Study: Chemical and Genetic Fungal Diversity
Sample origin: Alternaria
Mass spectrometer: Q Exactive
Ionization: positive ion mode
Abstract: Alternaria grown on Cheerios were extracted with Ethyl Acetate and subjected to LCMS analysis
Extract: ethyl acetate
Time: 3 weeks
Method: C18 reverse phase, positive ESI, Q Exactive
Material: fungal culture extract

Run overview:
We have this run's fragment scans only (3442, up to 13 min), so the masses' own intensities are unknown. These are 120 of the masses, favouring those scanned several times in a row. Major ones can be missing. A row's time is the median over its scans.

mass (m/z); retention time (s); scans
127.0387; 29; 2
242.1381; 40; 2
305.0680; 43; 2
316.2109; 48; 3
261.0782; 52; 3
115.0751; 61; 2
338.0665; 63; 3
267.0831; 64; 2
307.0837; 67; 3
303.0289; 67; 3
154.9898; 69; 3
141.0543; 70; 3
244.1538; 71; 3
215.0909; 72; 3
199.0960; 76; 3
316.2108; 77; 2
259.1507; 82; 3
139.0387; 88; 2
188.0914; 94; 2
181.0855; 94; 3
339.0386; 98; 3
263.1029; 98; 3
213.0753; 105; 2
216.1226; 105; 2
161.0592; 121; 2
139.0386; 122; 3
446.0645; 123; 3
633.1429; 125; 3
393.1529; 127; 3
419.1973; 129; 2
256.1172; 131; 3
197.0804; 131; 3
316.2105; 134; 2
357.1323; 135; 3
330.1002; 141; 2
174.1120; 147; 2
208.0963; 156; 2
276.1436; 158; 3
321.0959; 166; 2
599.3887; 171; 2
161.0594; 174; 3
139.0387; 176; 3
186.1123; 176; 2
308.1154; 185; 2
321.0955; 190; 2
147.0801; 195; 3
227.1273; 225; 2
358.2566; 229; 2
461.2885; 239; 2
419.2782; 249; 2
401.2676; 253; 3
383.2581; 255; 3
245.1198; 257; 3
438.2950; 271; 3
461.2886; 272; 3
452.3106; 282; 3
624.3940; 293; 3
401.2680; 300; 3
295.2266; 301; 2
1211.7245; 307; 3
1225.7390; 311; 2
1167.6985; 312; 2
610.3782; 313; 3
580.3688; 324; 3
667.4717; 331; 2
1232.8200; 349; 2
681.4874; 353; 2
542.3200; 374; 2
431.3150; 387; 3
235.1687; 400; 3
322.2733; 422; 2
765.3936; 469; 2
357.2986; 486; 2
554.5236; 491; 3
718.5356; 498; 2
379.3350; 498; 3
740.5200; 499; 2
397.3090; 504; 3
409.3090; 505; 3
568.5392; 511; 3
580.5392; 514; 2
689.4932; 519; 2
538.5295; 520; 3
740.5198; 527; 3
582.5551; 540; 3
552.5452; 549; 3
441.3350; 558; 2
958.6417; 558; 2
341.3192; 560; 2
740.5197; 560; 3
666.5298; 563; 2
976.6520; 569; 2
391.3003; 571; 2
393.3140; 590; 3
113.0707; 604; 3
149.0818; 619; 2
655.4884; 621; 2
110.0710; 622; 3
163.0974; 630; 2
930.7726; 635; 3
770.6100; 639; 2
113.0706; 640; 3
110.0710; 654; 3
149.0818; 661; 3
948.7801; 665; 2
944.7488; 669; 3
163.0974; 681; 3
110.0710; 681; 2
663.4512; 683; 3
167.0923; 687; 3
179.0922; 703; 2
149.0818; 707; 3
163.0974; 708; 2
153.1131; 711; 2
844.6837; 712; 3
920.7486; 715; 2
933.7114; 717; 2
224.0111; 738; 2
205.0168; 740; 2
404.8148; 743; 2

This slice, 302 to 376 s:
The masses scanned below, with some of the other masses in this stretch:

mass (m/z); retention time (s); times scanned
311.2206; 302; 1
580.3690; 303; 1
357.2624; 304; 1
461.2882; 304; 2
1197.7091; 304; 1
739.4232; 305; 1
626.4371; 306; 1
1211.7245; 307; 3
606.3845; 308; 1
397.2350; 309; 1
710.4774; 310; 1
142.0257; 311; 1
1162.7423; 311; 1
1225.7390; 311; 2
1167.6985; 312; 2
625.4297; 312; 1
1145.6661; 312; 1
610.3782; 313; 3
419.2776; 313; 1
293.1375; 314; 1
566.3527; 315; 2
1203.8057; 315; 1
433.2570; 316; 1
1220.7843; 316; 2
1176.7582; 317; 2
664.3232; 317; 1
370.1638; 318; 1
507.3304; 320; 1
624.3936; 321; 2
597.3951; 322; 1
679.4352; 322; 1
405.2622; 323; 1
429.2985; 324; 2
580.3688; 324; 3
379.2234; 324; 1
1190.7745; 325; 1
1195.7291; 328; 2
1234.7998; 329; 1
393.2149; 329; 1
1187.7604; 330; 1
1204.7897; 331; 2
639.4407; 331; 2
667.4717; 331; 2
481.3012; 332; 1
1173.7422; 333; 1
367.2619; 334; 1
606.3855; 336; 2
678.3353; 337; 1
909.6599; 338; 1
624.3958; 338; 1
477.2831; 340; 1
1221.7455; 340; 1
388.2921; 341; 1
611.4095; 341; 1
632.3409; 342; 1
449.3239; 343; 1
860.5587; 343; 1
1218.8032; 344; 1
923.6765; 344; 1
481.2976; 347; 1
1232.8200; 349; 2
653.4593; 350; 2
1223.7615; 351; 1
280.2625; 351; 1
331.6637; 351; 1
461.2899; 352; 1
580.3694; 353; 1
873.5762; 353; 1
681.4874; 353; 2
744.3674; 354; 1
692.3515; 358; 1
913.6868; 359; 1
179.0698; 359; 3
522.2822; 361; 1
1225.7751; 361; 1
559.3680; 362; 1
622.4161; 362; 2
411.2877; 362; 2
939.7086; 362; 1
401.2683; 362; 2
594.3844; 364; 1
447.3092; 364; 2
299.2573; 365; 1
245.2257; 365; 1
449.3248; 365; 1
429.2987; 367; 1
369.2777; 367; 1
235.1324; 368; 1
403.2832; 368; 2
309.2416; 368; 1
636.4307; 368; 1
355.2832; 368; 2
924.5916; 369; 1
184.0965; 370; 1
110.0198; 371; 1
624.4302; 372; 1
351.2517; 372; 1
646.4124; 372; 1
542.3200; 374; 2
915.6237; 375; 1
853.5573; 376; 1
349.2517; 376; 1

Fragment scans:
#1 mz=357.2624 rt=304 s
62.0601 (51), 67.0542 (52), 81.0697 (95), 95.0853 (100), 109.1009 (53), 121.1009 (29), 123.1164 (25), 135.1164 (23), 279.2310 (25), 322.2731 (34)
Ion C20H37O5+, likely [M+H]+ of C20H36O5; structure open. Estimated probability 0.80.
Annotated peaks:
67.0542: C5H7+
81.0697: C6H9+
95.0853: C7H11+
109.1009: C8H13+
123.1164: C9H15+
135.1164: C10H15+
279.2310: C18H31O2+ loss of C2H6O3

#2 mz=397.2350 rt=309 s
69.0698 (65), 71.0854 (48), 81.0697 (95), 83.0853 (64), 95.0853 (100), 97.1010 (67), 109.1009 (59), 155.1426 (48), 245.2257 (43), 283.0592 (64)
Ion formula probably C25H33O4+. Estimated probability 0.72.
Annotated peaks:
69.0698: C5H9+
71.0854: C5H11+
81.0697: C6H9+
83.0853: C6H11+
95.0853: C7H11+
97.1010: C7H13+
109.1009: C8H13+
155.1426: C10H19O+
245.2257: C18H29+

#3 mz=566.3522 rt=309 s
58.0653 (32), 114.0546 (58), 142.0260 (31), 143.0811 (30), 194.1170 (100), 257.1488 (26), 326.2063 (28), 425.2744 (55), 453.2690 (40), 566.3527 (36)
Composition C28H48N5O7+; not identified further. Estimated probability 1.00. Class: Peptidomimetics.
Annotated peaks:
58.0653: C3H8N+
114.0546: C5H8NO2+
142.0260: C6H6O4+•
143.0811: C6H11N2O2+
194.1170: C11H16NO2+
257.1488: C12H21N2O4+
326.2063: C16H28N3O4+
425.2744: C21H37N4O5+
453.2690: C22H37N4O6+
566.3527: precursor

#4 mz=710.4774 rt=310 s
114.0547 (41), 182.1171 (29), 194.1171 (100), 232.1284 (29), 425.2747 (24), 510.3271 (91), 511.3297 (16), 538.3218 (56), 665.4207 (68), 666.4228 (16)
Precursor loses C2H7N to 665.4207. By mass alone: 114.0547 C5H8NO2+.

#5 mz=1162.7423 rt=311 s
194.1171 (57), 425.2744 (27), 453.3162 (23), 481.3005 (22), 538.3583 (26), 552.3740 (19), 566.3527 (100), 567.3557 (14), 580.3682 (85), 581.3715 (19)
No confident match or formula.

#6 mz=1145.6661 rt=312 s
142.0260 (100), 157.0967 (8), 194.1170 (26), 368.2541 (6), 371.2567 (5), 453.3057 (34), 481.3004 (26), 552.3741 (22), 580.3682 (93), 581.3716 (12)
By mass alone: 157.0967 C7H13N2O2+.

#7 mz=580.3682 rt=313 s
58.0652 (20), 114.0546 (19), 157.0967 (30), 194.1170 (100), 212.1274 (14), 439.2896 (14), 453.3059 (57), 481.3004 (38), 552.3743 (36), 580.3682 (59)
Level 2: 3-L-Valinedestruxin B | C29H49N5O7 | [M+H]+ | CCC(C)C1NC(=O)C2CCCN2C(=O)C(CC(C)C)OC(=O)CCNC(=O)C(C)N(C)C(=O)C(C(C)C)NC1=O No standard was run, so an isomer is possible. Class: Organic acids and derivatives / Peptidomimetics.
Annotated peaks:
58.0652: C3H8N+
114.0546: C5H8NO2+
157.0967: C7H13N2O2+
194.1170: C11H16NO2+
212.1274: C11H18NO3+
453.3059: C23H41N4O5+
481.3004: C24H41N4O6+ loss of C5H9NO
552.3743: C28H50N5O6+ loss of CO
580.3682: precursor

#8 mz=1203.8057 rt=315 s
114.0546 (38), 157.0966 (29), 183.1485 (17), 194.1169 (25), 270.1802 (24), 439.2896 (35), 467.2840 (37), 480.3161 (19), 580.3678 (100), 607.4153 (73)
By mass alone: 157.0966 C7H13N2O2+, 114.0546 C5H8NO2+.

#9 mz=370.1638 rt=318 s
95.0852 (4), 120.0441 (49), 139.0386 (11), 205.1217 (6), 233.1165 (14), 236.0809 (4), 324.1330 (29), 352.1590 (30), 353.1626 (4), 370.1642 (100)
Ion formula probably C21H24NO5+. Estimated probability 0.63.
Annotated peaks:
95.0852: C7H11+
120.0441: C7H6NO+
139.0386: C7H7O3+
205.1217: C13H17O2+
233.1165: C14H17O3+
370.1642: precursor

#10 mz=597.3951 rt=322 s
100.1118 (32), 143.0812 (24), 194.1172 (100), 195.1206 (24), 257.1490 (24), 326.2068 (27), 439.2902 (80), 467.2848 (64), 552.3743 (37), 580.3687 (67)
Elutes with scan 7, and the two masses fit one molecule, C29H49N5O7, as [M+H]+ there and [M+NH4]+ here. Going by this scan only: [M+NH4]+ of C29H49N5O7; probably destruxin B2, CC(C)CC1OC(=O)CCNC(=O)C(C)N(C)C(=O)C(C(C)C)N(C)C(=O)C(C(C)C)NC(=O)C2CCCN2C1=O or a near isomer. Estimated probability 0.82. Class: Peptidomimetics.
Annotated peaks:
100.1118: C6H14N+
143.0812: C6H11N2O2+
194.1172: C11H16NO2+
257.1490: C12H21N2O4+
326.2068: C16H28N3O4+
439.2902: C22H39N4O5+
467.2848: C23H39N4O6+
552.3743: C28H50N5O6+ loss of CH3NO
580.3687: C29H50N5O7+ loss of NH3

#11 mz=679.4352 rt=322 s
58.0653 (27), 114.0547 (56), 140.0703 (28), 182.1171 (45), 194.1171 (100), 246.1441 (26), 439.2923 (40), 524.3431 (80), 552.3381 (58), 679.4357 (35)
Ion C34H59N6O8+, likely [M+H]+ of C34H58N6O8; structure open. Estimated probability 0.78.
Annotated peaks:
58.0653: C3H8N+
114.0547: C5H8NO2+
140.0703: C7H10NO2+
182.1171: C10H16NO2+
194.1171: C11H16NO2+
246.1441: C10H20N3O4+
524.3431: C26H46N5O6+
552.3381: C27H46N5O7+
679.4357: precursor

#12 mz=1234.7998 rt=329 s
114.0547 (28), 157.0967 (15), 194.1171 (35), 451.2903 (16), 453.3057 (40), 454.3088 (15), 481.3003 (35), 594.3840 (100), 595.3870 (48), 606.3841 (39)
By mass alone: 157.0967 C7H13N2O2+, 114.0547 C5H8NO2+.

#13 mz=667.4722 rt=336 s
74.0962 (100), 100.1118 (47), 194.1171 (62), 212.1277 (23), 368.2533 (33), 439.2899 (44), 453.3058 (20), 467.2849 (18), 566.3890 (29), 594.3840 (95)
Ion formula probably C34H63N6O7+. Estimated probability 0.51.
Annotated peaks:
74.0962: C4H12N+
100.1118: C6H14N+
194.1171: C11H16NO2+
212.1277: C11H18NO3+
368.2533: C19H34N3O4+
439.2899: C22H39N4O5+
453.3058: C23H41N4O5+
467.2849: C23H39N4O6+
566.3890: C29H52N5O6+
594.3840: C30H52N5O7+ loss of C4H11N

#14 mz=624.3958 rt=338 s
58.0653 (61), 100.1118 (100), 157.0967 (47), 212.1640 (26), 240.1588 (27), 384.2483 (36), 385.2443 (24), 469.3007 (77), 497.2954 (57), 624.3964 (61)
[M+H]+ of C31H53N5O8; a weak lead is CCC(C)C1NC(=O)C2CCCN2C(=O)C(CC(C)(C)O)OC(=O)CCNC(=O)C(C)N(C)C(=O)C(C(C)CC)N(C)C1=O or something close to it. Estimated probability 0.51. Class: Peptidomimetics.
Annotated peaks:
58.0653: C3H8N+
100.1118: C6H14N+
157.0967: C7H13N2O2+
212.1640: C12H22NO2+
240.1588: C13H22NO3+
384.2483: C19H34N3O5+
385.2443: C18H33N4O5+
469.3007: C23H41N4O6+
497.2954: C24H41N4O7+
624.3964: precursor

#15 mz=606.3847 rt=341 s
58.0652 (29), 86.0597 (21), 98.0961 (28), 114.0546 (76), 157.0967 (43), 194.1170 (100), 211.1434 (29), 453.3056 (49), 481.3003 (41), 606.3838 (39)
Appears at about the same time as scan 14, and the two masses fit one molecule, C31H53N5O8, as [M+H]+ there and [M+H-H2O]+ here. So this ion is probably C31H52N5O7+.
Annotated peaks:
58.0652: C3H8N+
86.0597: C4H8NO+
98.0961: C6H12N+
114.0546: C5H8NO2+
157.0967: C7H13N2O2+
194.1170: C11H16NO2+
211.1434: C11H19N2O2+
453.3056: C23H41N4O5+
481.3003: C24H41N4O6+
606.3838: precursor

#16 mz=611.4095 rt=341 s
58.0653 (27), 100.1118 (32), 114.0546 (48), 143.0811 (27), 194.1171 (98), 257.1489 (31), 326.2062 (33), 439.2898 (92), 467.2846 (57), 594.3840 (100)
Ion C30H55N6O7+, likely [M+NH4]+ of C30H51N5O7; structure open. Estimated probability 0.81. Class: Peptidomimetics.
Annotated peaks:
58.0653: C3H8N+
100.1118: C6H14N+
114.0546: C5H8NO2+
143.0811: C6H11N2O2+
194.1171: C11H16NO2+
257.1489: C12H21N2O4+
326.2062: C16H28N3O4+
439.2898: C22H39N4O5+
467.2846: C23H39N4O6+
594.3840: C30H52N5O7+ loss of NH3

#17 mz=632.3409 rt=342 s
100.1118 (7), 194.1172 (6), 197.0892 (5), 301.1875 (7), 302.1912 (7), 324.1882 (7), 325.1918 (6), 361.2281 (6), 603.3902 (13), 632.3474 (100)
Elutes with scan 16, and together they fit one molecule, C30H51N5O7, as [M+NH4]+ there and [M+K]+ here. So this ion is probably C30H51KN5O7+.
Annotated peaks:
100.1118: C6H14N+
194.1172: C11H16NO2+
301.1875: C13H30KN2O3+
325.1918: C20H30KO+
361.2281: C24H34K+
632.3474: precursor

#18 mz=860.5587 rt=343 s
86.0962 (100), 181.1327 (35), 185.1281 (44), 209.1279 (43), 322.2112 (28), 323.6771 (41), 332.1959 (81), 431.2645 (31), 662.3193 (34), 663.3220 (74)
By mass alone: 86.0962 C5H12N+.

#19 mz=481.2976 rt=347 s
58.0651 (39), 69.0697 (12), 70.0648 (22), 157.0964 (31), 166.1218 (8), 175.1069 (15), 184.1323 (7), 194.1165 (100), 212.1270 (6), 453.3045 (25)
By mass alone: 166.1218 C10H16NO+, 157.0964 C7H13N2O2+, 70.0648 C4H8N+, 69.0697 C5H9+, 58.0651 C3H8N+.

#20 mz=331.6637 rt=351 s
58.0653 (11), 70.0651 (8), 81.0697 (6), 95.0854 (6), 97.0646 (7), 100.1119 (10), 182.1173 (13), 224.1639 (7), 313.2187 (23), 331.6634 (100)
By mass alone: 100.1119 C6H14N+, 97.0646 C6H9O+, 95.0854 C7H11+, 81.0697 C6H9+, 70.0651 C4H8N+, 58.0653 C3H8N+.

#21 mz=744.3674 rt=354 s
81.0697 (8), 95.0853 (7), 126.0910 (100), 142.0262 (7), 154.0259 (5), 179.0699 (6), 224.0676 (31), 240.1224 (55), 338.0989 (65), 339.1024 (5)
By mass alone: 126.0910 C7H12NO+, 95.0853 C7H11+, 81.0697 C6H9+. Ranked ion formulas (unconfirmed): C38H54N3O12+, score 0.10.

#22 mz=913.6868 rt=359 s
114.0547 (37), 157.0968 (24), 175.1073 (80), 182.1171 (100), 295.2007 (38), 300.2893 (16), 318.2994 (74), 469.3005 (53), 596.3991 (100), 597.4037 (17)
By mass alone: 157.0968 C7H13N2O2+, 114.0547 C5H8NO2+.

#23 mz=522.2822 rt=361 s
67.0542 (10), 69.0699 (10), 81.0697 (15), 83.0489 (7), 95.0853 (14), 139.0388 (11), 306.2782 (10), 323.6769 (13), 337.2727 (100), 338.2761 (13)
Likely the lipid LPS 18:2 (C24H44NO9P, [M+H]+). Estimated probability 0.82.
Annotated peaks:
67.0542: C5H7+
69.0699: C5H9+
81.0697: C6H9+
83.0489: C5H7O+
95.0853: C7H11+
139.0388: C7H7O3+
306.2782: C20H36NO+
337.2727: C21H37O3+

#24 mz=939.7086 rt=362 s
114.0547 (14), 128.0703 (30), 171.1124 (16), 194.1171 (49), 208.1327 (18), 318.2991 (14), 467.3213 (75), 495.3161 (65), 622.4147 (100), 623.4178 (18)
Ion formula probably C54H99O12+. This ion alone may not settle the call. Some main peaks are unassigned, so the spectrum may be mixed.

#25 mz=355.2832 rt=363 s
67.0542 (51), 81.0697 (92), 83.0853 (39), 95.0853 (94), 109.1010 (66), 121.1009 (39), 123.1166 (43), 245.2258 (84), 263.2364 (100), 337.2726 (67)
Composition C21H39O4+; not identified further. Estimated probability 1.00.
Annotated peaks:
67.0542: C5H7+
81.0697: C6H9+
83.0853: C6H11+
95.0853: C7H11+
109.1010: C8H13+
123.1166: C9H15+
245.2258: C18H29+
263.2364: C18H31O+ loss of C3H8O3
337.2726: C21H37O3+ loss of H2O

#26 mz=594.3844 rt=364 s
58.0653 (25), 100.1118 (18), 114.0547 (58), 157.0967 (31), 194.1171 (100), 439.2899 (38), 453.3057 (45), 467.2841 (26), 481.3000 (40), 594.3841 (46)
Ion C30H52N5O7+, likely [M+H]+ of C30H51N5O7; structure open. Estimated probability 0.99. Class: Peptidomimetics.
Ranked candidates for C30H51N5O7 [M+H]+:
Destruxin B, CCC(C)C1N=C(O)C2CCCN2C(=O)C(CC(C)C)OC(=O)CCN=C(O)C(C)N(C)C(=O)C(C(C)C)N(C)C1=O (0.10)
Bursaphelocide-B, CCC(C)C1N=C(O)C2CCCN2C(=O)C(C(C)CC)OC(=O)CCN=C(O)C(C)N(C)C(=O)C(C(C)C)N(C)C1=O (0.05)
other (0.85)
Annotated peaks:
58.0653: C3H8N+
100.1118: C6H14N+
114.0547: C5H8NO2+
157.0967: C7H13N2O2+
194.1171: C11H16NO2+
439.2899: C22H39N4O5+
453.3057: C23H41N4O5+
467.2841: C23H39N4O6+
481.3000: C24H41N4O6+
594.3841: precursor

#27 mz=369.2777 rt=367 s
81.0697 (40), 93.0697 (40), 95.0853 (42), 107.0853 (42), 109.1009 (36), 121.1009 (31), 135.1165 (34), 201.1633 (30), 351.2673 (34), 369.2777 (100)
Composition C25H37O2+; not identified further. Estimated probability 1.00.
Annotated peaks:
81.0697: C6H9+
93.0697: C7H9+
95.0853: C7H11+
107.0853: C8H11+
109.1009: C8H13+
135.1165: C10H15+
201.1633: C15H21+
351.2673: C25H35O+ loss of H2O
369.2777: precursor

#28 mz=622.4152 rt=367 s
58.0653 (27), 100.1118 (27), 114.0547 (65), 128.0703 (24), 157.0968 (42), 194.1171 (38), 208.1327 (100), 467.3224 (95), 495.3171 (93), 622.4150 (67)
[M+H]+ of C32H55N5O7; a weak lead is Homodestcardin, CCC(C)C1NC(=O)C2C(C)CCN2C(=O)C(CC(C)C)OC(=O)CCNC(=O)C(C)N(C)C(=O)C(C(C)CC)N(C)C1=O or something close to it. Estimated probability 0.51. Class: Peptidomimetics.
Ranked candidates for C32H55N5O7 [M+H]+:
Homodestcardin, CCC(C)C1NC(=O)C2C(C)CCN2C(=O)C(CC(C)C)OC(=O)CCNC(=O)C(C)N(C)C(=O)C(C(C)CC)N(C)C1=O (0.38)
CCC(C)C1C(=O)N(C)C(C)C(=O)NCCC(=O)OC(CC(C)C)C(=O)N2CCCC2C(=O)NC(C)(C(C)CC)C(=O)N1C (0.06)
CCC(C)C1NC(=O)C2C(C)CCN2C(=O)C(C(C)CC)OC(=O)CCNC(=O)C(C)N(C)C(=O)C(C(C)CC)N(C)C1=O (in silico) (0.03)
other (0.53)
Annotated peaks:
58.0653: C3H8N+
100.1118: C6H14N+
114.0547: C5H8NO2+
128.0703: C6H10NO2+
157.0968: C7H13N2O2+
194.1171: C11H16NO2+
208.1327: C12H18NO2+
467.3224: C24H43N4O5+
495.3171: C25H43N4O6+
622.4150: precursor

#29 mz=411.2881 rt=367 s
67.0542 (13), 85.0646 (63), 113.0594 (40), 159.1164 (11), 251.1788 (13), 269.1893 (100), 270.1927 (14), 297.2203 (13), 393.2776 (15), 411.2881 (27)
Composition C27H39O3+; not identified further. Estimated probability 1.00. Class: Steroids and steroid derivatives.
Annotated peaks:
67.0542: C5H7+
85.0646: C5H9O+
113.0594: C6H9O2+
159.1164: C12H15+
251.1788: C19H23+
269.1893: C19H25O+
297.2203: C21H29O+
393.2776: C27H37O2+ loss of H2O
411.2881: precursor

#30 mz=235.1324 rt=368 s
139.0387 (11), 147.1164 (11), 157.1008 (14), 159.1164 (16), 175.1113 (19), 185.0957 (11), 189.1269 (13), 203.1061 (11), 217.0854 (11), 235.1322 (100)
Composition C14H19O3+; not identified further. Estimated probability 1.00. Class: Pyrans.
Annotated peaks:
139.0387: C7H7O3+ loss of C7H12
147.1164: C11H15+ loss of C3H4O3
157.1008: C12H13+ loss of C2H6O3
159.1164: C12H15+ loss of C2H4O3
175.1113: C12H15O+ loss of C2H4O2
185.0957: C13H13O+
189.1269: C13H17O+ loss of CH2O2
203.1061: C13H15O2+ loss of CH4O
235.1322: precursor

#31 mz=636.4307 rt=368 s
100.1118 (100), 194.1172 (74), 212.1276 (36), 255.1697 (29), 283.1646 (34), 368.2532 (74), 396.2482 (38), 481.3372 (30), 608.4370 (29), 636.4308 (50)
Ion C33H58N5O7+, likely [M+H]+ of C33H57N5O7; structure open. Estimated probability 1.00. Class: Peptidomimetics.
Annotated peaks:
100.1118: C6H14N+
194.1172: C11H16NO2+
212.1276: C11H18NO3+
255.1697: C13H23N2O3+
283.1646: C14H23N2O4+
368.2532: C19H34N3O4+
396.2482: C20H34N3O5+
481.3372: C25H45N4O5+
608.4370: C32H58N5O6+ loss of CO
636.4308: precursor

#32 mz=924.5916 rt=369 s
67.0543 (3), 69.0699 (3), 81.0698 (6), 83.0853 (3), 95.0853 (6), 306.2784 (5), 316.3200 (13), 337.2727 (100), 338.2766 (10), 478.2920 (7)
By mass alone: 95.0853 C7H11+, 81.0698 C6H9+.

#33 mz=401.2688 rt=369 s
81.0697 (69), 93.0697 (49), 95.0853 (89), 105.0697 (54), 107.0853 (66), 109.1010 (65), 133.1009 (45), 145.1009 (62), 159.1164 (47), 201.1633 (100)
Composition C25H37O4+; not identified further. Estimated probability 1.00.
Annotated peaks:
81.0697: C6H9+
93.0697: C7H9+
95.0853: C7H11+
105.0697: C8H9+
107.0853: C8H11+
109.1010: C8H13+
133.1009: C10H13+
145.1009: C11H13+
159.1164: C12H15+
201.1633: C15H21+

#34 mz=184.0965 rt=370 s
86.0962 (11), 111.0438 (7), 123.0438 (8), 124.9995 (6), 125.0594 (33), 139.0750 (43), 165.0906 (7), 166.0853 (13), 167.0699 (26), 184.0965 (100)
Composition C9H14NO3+; not identified further. Estimated probability 1.00.
Annotated peaks:
86.0962: C5H12N+ loss of C4H2O3
111.0438: C6H7O2+ loss of C3H7NO
123.0438: C7H7O2+ loss of C2H7NO
125.0594: C7H9O2+ loss of C2H5NO
139.0750: C8H11O2+ loss of CH3NO
166.0853: C9H12NO2+ loss of H2O
167.0699: C9H11O3+ loss of NH3
184.0965: precursor

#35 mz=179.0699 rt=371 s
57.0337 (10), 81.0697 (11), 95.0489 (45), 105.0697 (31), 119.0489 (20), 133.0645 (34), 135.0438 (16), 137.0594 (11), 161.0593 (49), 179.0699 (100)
Ion C10H11O3+, likely [M+H]+ of C10H10O3; structure open. Estimated probability 0.87.
Annotated peaks:
57.0337: C3H5O+
81.0697: C6H9+ loss of C4H2O3
95.0489: C6H7O+ loss of C4H4O2
105.0697: C8H9+ loss of C2H2O3
119.0489: C8H7O+ loss of C2H4O2
133.0645: C9H9O+ loss of CH2O2
135.0438: C8H7O2+ loss of C2H4O
137.0594: C8H9O2+ loss of C2H2O
161.0593: C10H9O2+ loss of H2O
179.0699: precursor

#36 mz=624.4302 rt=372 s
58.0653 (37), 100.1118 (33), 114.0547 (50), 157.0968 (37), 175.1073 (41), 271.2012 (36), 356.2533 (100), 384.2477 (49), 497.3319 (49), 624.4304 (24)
Ion C32H58N5O7+, likely [M+H]+ of C32H57N5O7; structure open. Estimated probability 0.77.
Annotated peaks:
58.0653: C3H8N+
100.1118: C6H14N+
114.0547: C5H8NO2+
157.0968: C7H13N2O2+
175.1073: C7H15N2O3+
271.2012: C14H27N2O3+
356.2533: C18H34N3O4+
384.2477: C19H34N3O5+
497.3319: C25H45N4O6+
624.4304: precursor

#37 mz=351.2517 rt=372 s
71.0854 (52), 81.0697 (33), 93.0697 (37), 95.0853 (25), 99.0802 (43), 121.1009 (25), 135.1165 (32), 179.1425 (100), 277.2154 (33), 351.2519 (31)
Composition C21H35O4+; not identified further. Estimated probability 1.00.
Annotated peaks:
71.0854: C5H11+
81.0697: C6H9+
93.0697: C7H9+
95.0853: C7H11+
99.0802: C6H11O+
135.1165: C10H15+
179.1425: C12H19O+
277.2154: C18H29O2+ loss of C3H6O2
351.2519: precursor

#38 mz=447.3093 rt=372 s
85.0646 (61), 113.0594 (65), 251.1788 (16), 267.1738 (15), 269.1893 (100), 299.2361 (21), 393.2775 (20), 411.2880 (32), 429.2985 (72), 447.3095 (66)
Composition C27H43O5+; not identified further. Estimated probability 1.00. Class: Steroids and steroid derivatives.
Annotated peaks:
85.0646: C5H9O+
113.0594: C6H9O2+
269.1893: C19H25O+
299.2361: C21H31O+
393.2775: C27H37O2+ loss of 3 H2O
411.2880: C27H39O3+ loss of 2 H2O
429.2985: C27H41O4+ loss of H2O
447.3095: precursor

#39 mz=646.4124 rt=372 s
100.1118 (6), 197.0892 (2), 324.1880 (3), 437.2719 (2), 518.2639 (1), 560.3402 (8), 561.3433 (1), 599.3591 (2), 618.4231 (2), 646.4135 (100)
Comes out with scan 36, and together they fit one molecule, C32H57N5O7, as [M+H]+ there and [M+Na]+ here. So this ion is probably C32H57N5NaO7+.
Annotated peaks:
100.1118: C6H14N+
197.0892: C7H14N2NaO3+
437.2719: C20H38N4NaO5+
560.3402: C27H47N5NaO6+ loss of C5H10O
646.4135: precursor

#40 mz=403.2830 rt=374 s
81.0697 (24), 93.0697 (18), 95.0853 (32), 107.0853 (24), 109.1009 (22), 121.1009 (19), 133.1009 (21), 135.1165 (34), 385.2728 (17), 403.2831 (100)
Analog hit: Asiatic Acid | CC1CCC2(C(=O)O)CCC3(C)C(=CCC4C5(C)CC(O)C(O)C(C)(CO)C5CCC43C)C2C1C | [M+H-H2O]+ | delta -68.0626 | -C5H8. Ion formula C25H39O4+. The formula is firmer than the structure.
Annotated peaks:
81.0697: C6H9+
93.0697: C7H9+
95.0853: C7H11+
107.0853: C8H11+
109.1009: C8H13+
133.1009: C10H13+
135.1165: C10H15+
385.2728: C25H37O3+ loss of H2O
403.2831: precursor

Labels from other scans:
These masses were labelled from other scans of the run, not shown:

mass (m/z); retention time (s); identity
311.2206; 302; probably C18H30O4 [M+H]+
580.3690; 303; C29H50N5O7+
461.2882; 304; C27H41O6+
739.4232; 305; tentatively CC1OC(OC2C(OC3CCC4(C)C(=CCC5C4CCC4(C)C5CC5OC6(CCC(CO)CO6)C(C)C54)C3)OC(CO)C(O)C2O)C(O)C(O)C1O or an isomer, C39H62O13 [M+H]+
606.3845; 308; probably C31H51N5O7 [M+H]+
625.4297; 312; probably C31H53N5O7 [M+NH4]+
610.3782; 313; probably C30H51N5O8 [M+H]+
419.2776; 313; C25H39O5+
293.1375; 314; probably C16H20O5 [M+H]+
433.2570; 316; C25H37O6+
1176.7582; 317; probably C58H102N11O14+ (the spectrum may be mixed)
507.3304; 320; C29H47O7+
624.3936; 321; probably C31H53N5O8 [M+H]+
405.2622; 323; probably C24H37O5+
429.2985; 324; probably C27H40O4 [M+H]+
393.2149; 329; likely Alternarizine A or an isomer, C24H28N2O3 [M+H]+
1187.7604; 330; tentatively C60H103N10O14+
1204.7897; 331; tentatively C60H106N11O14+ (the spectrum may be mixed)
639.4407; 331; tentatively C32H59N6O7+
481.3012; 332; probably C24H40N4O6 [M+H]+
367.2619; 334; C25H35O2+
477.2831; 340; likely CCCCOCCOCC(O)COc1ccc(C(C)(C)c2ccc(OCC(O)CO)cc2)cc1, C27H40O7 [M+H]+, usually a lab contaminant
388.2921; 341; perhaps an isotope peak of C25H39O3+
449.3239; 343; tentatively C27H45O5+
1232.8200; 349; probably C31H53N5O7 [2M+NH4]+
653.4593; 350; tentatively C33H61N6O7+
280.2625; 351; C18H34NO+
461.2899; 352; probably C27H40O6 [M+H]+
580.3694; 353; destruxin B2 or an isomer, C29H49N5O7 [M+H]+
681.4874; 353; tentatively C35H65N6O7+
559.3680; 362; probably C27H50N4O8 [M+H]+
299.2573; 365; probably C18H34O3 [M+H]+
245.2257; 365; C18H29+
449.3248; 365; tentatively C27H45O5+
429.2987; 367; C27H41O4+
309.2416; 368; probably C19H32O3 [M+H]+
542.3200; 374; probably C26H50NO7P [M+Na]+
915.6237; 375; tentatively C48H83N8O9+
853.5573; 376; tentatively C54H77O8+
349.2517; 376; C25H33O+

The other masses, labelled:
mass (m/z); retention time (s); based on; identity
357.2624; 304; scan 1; probably C20H36O5 [M+H]+
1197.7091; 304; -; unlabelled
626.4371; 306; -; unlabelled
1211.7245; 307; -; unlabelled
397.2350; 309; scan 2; tentatively C25H33O4+
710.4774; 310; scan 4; unlabelled
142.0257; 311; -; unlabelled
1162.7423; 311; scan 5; unlabelled
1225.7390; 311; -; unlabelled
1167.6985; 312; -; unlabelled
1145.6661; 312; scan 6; unlabelled
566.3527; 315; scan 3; C28H48N5O7+
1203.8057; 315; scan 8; unlabelled
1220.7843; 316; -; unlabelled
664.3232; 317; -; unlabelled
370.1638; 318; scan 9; tentatively C21H24NO5+
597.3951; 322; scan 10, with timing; likely destruxin B2 or an isomer, C29H49N5O7 [M+NH4]+, though it may just be [M+NH4]+ of the molecule that gives 580.3688 (putatively 3-L-Valinedestruxin B or an isomer)
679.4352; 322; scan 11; probably C34H58N6O8 [M+H]+
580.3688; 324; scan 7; putatively 3-L-Valinedestruxin B or an isomer, C29H49N5O7 [M+H]+
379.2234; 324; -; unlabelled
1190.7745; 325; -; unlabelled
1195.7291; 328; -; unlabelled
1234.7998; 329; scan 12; unlabelled
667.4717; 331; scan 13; tentatively C34H63N6O7+
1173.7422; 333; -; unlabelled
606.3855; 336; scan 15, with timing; probably [M+H-H2O]+ of the molecule that gives 624.3958 (C31H53N5O8)
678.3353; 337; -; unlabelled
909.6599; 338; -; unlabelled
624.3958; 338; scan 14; tentatively CCC(C)C1NC(=O)C2CCCN2C(=O)C(CC(C)(C)O)OC(=O)CCNC(=O)C(C)N(C)C(=O)C(C(C)CC)N(C)C1=O or an isomer, C31H53N5O8 [M+H]+
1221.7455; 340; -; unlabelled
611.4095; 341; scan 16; probably C30H51N5O7 [M+NH4]+
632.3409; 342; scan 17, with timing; probably [M+K]+ of the molecule that gives 611.4095 (C30H51N5O7)
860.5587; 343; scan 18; unlabelled
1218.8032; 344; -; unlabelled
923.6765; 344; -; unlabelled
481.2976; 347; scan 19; unlabelled
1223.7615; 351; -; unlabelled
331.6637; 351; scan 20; unlabelled
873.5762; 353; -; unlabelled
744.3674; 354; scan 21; unlabelled
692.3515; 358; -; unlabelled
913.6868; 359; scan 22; unlabelled
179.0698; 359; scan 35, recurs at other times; probably C10H10O3 [M+H]+ (perhaps background, or a peak's tail)
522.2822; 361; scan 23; likely LPS 18:2, C24H44NO9P [M+H]+
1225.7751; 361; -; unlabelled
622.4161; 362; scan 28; tentatively Homodestcardin or an isomer, C32H55N5O7 [M+H]+
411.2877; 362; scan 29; C27H39O3+
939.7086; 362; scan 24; tentatively C54H99O12+ (the spectrum may be mixed)
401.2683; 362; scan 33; C25H37O4+
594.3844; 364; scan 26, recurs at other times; probably C30H51N5O7 [M+H]+ (perhaps background, or a peak's tail)
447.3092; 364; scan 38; C27H43O5+
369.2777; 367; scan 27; C25H37O2+
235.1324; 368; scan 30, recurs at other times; C14H19O3+ (perhaps background, or a peak's tail)
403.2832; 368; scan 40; C25H39O4+
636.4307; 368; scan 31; probably C33H57N5O7 [M+H]+
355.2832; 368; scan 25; C21H39O4+
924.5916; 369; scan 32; unlabelled
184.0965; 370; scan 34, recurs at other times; C9H14NO3+ (perhaps background, or a peak's tail)
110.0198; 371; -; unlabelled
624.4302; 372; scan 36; probably C32H57N5O7 [M+H]+
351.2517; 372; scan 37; C21H35O4+
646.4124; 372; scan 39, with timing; probably [M+Na]+ of the molecule that gives 624.4302 (C32H57N5O7)

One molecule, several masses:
- At 338 s, 2 masses probably come from one molecule, tentatively CCC(C)C1NC(=O)C2CCCN2C(=O)C(CC(C)(C)O)OC(=O)CCNC(=O)C(C)N(C)C(=O)C(C(C)CC)N(C)C1=O or an isomer (C31H53N5O8): 624.3958 [M+H]+ and 606.3855 [M+H-H2O]+.
- At 341 s, 2 masses probably come from one molecule, C30H51N5O7: 611.4095 [M+NH4]+ and 632.3409 [M+K]+.
- At 372 s, 2 masses probably come from one molecule, C32H57N5O7: 624.4302 [M+H]+ and 646.4124 [M+Na]+.